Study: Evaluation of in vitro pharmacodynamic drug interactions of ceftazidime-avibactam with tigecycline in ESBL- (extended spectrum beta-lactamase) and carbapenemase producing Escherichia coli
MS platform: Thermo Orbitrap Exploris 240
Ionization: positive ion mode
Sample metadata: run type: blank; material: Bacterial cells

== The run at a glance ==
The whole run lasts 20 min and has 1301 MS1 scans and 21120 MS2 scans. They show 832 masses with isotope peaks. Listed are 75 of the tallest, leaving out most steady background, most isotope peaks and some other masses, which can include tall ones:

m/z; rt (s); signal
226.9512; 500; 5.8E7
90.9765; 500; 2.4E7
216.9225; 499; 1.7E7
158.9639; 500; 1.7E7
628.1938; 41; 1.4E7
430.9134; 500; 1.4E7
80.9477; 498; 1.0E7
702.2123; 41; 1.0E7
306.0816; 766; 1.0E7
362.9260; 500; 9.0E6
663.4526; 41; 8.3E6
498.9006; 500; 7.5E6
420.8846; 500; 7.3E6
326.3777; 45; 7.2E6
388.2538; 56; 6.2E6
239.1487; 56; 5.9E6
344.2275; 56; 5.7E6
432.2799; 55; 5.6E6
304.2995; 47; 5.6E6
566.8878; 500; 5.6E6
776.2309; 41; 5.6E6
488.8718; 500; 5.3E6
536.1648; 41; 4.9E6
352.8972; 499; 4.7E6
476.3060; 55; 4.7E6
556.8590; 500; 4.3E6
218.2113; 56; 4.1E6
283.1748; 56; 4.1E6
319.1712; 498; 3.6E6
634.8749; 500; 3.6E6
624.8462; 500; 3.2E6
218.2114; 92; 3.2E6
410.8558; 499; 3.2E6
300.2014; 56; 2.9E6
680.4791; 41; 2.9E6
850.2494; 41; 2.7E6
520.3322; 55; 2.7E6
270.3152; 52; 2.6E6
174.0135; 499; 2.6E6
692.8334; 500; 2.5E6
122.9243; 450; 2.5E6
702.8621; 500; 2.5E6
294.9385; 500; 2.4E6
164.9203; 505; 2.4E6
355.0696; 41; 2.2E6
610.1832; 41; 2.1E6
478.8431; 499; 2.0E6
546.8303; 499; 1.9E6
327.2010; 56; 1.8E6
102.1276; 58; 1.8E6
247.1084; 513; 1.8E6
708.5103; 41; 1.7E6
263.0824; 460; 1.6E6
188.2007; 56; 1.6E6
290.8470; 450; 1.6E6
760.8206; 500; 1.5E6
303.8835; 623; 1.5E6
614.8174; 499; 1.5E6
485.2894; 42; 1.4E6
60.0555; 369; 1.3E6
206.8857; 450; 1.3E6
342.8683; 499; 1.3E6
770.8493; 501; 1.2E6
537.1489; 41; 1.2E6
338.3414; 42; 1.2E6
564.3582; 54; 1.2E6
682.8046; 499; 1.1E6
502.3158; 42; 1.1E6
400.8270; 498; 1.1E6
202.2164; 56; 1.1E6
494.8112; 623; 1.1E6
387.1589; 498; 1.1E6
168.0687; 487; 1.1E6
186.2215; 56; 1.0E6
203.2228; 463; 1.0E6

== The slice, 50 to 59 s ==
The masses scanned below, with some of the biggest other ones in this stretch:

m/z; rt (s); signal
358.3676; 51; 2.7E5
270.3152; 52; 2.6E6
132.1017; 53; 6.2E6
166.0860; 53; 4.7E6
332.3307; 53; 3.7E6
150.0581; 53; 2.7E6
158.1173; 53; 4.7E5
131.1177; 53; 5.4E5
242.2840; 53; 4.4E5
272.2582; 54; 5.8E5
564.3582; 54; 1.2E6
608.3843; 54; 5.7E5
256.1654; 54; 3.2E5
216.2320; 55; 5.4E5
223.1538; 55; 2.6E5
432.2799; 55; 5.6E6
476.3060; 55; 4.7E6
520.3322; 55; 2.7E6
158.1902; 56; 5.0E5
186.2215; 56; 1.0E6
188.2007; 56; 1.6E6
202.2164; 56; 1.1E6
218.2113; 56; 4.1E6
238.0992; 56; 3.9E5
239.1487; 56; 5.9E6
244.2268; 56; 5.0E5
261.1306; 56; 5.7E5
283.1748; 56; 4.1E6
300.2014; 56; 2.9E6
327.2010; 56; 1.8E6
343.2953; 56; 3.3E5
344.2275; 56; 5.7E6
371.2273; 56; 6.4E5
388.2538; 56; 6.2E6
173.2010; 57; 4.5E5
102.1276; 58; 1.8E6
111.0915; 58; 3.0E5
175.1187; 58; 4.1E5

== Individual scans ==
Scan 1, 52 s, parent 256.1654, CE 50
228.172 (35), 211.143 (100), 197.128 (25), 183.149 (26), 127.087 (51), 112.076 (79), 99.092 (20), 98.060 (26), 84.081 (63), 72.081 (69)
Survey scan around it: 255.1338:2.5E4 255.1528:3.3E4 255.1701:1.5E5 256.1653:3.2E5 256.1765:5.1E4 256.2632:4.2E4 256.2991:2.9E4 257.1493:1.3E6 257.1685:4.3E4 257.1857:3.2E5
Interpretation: Composition C12H22N3O3+; not identified further. Class: Carboxylic acids and derivatives.

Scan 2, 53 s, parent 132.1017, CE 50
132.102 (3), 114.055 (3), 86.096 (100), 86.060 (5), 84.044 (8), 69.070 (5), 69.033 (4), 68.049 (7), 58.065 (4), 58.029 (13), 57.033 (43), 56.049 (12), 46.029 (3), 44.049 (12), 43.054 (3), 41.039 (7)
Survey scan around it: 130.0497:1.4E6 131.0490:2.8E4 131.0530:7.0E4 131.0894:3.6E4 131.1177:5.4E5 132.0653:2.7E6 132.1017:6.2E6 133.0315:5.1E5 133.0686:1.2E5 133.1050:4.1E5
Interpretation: Composition C6H14NO2+; not identified further. Class: Carboxylic acids and derivatives.

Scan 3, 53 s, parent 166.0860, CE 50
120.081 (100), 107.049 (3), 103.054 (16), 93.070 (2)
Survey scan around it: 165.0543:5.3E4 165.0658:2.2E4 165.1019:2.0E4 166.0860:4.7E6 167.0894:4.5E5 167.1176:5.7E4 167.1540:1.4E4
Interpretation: [M+H]+, C9H11NO2, NC(Cc1ccccc1)C(=O)O, Phenylalanine [level 2]. Belongs to Organic acids and derivatives / Carboxylic acids and derivatives.

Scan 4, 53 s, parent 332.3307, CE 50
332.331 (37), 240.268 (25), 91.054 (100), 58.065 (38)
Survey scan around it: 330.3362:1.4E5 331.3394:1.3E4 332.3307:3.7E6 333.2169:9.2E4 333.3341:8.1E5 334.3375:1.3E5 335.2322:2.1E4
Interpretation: [M]+ of C23H42N: Benzyl-dimethyl-tetradecylammonium, CCCCCCCCCCCCCC[N+](C)(C)Cc1ccccc1, or an isomer much like it. Class: Benzene and substituted derivatives.

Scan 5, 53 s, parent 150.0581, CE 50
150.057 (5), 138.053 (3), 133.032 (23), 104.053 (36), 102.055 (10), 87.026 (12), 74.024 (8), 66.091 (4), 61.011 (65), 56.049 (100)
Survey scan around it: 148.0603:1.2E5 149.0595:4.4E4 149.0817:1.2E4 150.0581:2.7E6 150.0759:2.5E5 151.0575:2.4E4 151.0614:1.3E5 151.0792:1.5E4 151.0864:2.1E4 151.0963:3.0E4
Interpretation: Level 2: Methionine | C5H11NO2S | [M+H]+ | CSCCC(N)C(=O)O. Belongs to Organic acids and derivatives > Carboxylic acids and derivatives.

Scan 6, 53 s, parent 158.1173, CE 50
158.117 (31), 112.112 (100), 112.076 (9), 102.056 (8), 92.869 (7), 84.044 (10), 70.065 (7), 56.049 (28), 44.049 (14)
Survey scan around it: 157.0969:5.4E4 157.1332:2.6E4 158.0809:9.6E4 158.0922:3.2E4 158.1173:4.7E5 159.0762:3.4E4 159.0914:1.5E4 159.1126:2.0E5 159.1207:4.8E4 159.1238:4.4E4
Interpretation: Ion C8H16NO2+, likely [M+H]+ of C8H15NO2; structure open. Class: Carboxylic acids and derivatives.
Candidates for C8H15NO2 [M+H]+, with the chance of each:
  2-(ethenylamino)-4-methylpentanoic acid, C=CNC(CC(C)C)C(=O)O (0.15)
  2-methyl-4-(2-methylpropyl)-1,3-oxazolidin-5-one, CC(C)CC1NC(C)OC1=O (0.09)
  2-(pentylideneamino)propanoic acid, CCCCC=NC(C)C(=O)O (0.06)
  C=CNC(C(=O)O)C(C)CC (in silico) (0.05)
  other (0.65)

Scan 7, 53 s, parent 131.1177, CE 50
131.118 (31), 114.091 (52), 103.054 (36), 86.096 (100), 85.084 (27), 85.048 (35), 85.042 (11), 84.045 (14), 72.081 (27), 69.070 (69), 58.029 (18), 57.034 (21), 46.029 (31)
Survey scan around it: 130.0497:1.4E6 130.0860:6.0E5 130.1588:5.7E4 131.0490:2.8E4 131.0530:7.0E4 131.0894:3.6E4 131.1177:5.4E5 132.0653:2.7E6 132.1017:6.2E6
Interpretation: Ion C6H15N2O+, likely [M+H]+ of C6H14N2O; structure open. Class: Carboxylic acids and derivatives.
Candidates for C6H14N2O [M+H]+, with the chance of each:
  N-(5-aminopentyl)formamide, NCCCCCNC=O (0.45)
  other (0.55)

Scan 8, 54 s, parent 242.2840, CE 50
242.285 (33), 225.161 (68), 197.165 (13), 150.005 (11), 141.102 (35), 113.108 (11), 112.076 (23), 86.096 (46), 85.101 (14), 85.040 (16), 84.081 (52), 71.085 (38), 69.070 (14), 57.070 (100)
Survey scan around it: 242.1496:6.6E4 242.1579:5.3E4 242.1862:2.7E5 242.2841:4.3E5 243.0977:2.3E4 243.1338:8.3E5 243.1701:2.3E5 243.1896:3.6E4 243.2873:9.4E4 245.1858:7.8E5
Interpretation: Composition C16H36N+; not identified further.

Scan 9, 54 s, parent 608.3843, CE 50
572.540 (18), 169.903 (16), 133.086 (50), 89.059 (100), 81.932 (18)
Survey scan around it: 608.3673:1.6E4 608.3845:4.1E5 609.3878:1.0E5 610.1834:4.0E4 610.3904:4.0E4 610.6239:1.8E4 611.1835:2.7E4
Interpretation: [M+NH4]+ of C26H54O14; best candidate, uncertain: HO-PEG13-OH, OCCOCCOCCOCCOCCOCCOCCOCCOCCOCCOCCOCCOCCO.
Candidates for C26H54O14 [M+NH4]+, with the chance of each:
  HO-PEG13-OH, OCCOCCOCCOCCOCCOCCOCCOCCOCCOCCOCCOCCOCCO (0.65)
  other (0.35)

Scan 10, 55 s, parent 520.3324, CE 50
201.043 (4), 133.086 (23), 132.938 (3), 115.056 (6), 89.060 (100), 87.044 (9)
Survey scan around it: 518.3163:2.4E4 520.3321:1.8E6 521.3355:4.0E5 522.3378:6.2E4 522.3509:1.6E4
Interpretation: [M+NH4]+ of C22H46O12: undecaethylene glycol, OCCOCCOCCOCCOCCOCCOCCOCCOCCOCCOCCO. Class: Organooxygen compounds.
Candidates for C22H46O12 [M+NH4]+, with the chance of each:
  undecaethylene glycol, OCCOCCOCCOCCOCCOCCOCCOCCOCCOCCOCCO (0.93)
  other (0.07)

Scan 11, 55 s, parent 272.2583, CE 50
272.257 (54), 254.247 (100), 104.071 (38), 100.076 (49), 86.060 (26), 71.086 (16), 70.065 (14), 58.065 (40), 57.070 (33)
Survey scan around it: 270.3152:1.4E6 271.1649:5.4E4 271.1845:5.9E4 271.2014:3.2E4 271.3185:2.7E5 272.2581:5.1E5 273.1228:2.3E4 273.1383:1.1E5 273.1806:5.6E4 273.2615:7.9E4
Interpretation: Level 3: related to the [M+H]+ ion of Lauryldiethanolamine, CCCCCCCCCCCCN(CCO)CCO, with -H2 (-2.0157 Da). Likely C16H33NO2, observed as [M+H]+. The scaffold is a hypothesis.

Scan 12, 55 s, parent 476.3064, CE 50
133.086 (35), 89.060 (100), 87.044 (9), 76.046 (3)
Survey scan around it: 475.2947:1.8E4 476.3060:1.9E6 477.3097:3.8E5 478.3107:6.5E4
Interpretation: [M+NH4]+ of C20H42O11; best candidate, uncertain: decaethylene glycol, OCCOCCOCCOCCOCCOCCOCCOCCOCCOCCO. Class: Organooxygen compounds.
Candidates for C20H42O11 [M+NH4]+, with the chance of each:
  decaethylene glycol, OCCOCCOCCOCCOCCOCCOCCOCCOCCOCCO (0.65)
  other (0.35)

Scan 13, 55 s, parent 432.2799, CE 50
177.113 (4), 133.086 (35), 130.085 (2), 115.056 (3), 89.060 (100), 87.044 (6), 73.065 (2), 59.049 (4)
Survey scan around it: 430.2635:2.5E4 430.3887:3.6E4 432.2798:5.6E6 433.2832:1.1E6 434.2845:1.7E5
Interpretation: Likely Nonaethylene glycol, OCCOCCOCCOCCOCCOCCOCCOCCOCCO (C18H38O10, [M+NH4]+). Class: Organooxygen compounds.
Candidates for C18H38O10 [M+NH4]+, with the chance of each:
  Nonaethylene glycol, OCCOCCOCCOCCOCCOCCOCCOCCOCCO (0.86)
  other (0.14)

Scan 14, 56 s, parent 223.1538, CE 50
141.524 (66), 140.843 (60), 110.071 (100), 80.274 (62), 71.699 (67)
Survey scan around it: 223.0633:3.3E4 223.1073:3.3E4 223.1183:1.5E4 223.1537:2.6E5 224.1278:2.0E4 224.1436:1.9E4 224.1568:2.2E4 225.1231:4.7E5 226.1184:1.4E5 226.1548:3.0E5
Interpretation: Best ion formula, uncertain: C10H23O5+. May be an in-source fragment. Much of the strong signal is not assigned to this ion.

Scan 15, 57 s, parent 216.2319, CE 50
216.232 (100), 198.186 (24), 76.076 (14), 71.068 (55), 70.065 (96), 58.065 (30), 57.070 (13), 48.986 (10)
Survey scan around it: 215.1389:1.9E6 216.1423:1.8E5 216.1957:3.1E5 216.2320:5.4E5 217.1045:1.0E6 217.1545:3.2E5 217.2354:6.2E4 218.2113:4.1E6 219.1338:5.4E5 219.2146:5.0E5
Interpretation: Best ion formula, uncertain: C13H30NO+.
Candidates for C13H29NO [M+H]+, with the chance of each:
  1-ethoxy-8,8-dimethylnonan-4-amine, CCOCCCC(N)CCCC(C)(C)C (0.12)
  3-(dipentylamino)propan-1-ol, CCCCCN(CCCO)CCCCC (0.07)
  other (0.81)

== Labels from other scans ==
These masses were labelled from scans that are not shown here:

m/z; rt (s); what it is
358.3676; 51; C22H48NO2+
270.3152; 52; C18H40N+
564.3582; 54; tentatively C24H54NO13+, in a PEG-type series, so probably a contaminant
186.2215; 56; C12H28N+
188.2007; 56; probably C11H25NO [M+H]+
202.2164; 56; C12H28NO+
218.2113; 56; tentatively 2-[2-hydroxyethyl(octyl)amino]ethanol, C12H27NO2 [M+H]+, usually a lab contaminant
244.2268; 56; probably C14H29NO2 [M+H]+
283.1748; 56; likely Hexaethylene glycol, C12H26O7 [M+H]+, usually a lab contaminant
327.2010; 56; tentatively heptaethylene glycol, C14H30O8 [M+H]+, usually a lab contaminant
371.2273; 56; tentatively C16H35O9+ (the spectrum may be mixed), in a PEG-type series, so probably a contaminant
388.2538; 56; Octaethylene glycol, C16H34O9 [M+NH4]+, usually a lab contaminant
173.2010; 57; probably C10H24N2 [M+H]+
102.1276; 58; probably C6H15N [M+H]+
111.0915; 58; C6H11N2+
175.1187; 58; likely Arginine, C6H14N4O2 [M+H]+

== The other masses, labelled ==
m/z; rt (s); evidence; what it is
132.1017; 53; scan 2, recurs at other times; C6H14NO2+ (perhaps background, or a peak's tail)
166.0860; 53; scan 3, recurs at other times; putatively Phenylalanine, C9H11NO2 [M+H]+ (perhaps background, or a peak's tail)
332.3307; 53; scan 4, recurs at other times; Benzyl-dimethyl-tetradecylammonium or an isomer, C23H42N [M]+, usually a lab contaminant (perhaps background, or a peak's tail)
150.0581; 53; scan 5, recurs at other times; putatively Methionine, C5H11NO2S [M+H]+ (perhaps background, or a peak's tail)
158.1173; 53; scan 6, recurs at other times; probably C8H15NO2 [M+H]+ (perhaps background, or a peak's tail)
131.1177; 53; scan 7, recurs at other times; probably C6H14N2O [M+H]+ (perhaps background, or a peak's tail)
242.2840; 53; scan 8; probably C16H36N+
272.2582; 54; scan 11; probably C16H33NO2 [M+H]+
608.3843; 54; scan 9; tentatively HO-PEG13-OH, C26H54O14 [M+NH4]+, usually a lab contaminant
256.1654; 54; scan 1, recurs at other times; C12H22N3O3+ (perhaps background, or a peak's tail)
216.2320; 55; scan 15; tentatively C13H30NO+
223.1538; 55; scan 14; tentatively C10H23O5+ (the spectrum may be mixed)
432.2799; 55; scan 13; likely Nonaethylene glycol, C18H38O10 [M+NH4]+, usually a lab contaminant
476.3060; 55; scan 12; tentatively decaethylene glycol, C20H42O11 [M+NH4]+, usually a lab contaminant
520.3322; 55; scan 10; undecaethylene glycol, C22H46O12 [M+NH4]+, usually a lab contaminant
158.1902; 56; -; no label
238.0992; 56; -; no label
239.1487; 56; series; likely an ethoxylated polymer, in a series with steps of C2H4O
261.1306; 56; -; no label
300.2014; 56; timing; probably [M+NH4]+ of the molecule that gives 283.1748 (likely Hexaethylene glycol), usually a lab contaminant
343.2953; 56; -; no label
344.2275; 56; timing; probably [M+NH4]+ of the molecule that gives 327.2010 (tentatively heptaethylene glycol), usually a lab contaminant

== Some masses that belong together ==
- At 56 s, 2 masses probably come from one molecule, likely Hexaethylene glycol (C12H26O7), usually a lab contaminant: 283.1748 [M+H]+ and 300.2014 [M+NH4]+.
- At 56 s, 2 masses probably come from one molecule, tentatively heptaethylene glycol (C14H30O8), usually a lab contaminant: 327.2010 [M+H]+ and 344.2275 [M+NH4]+.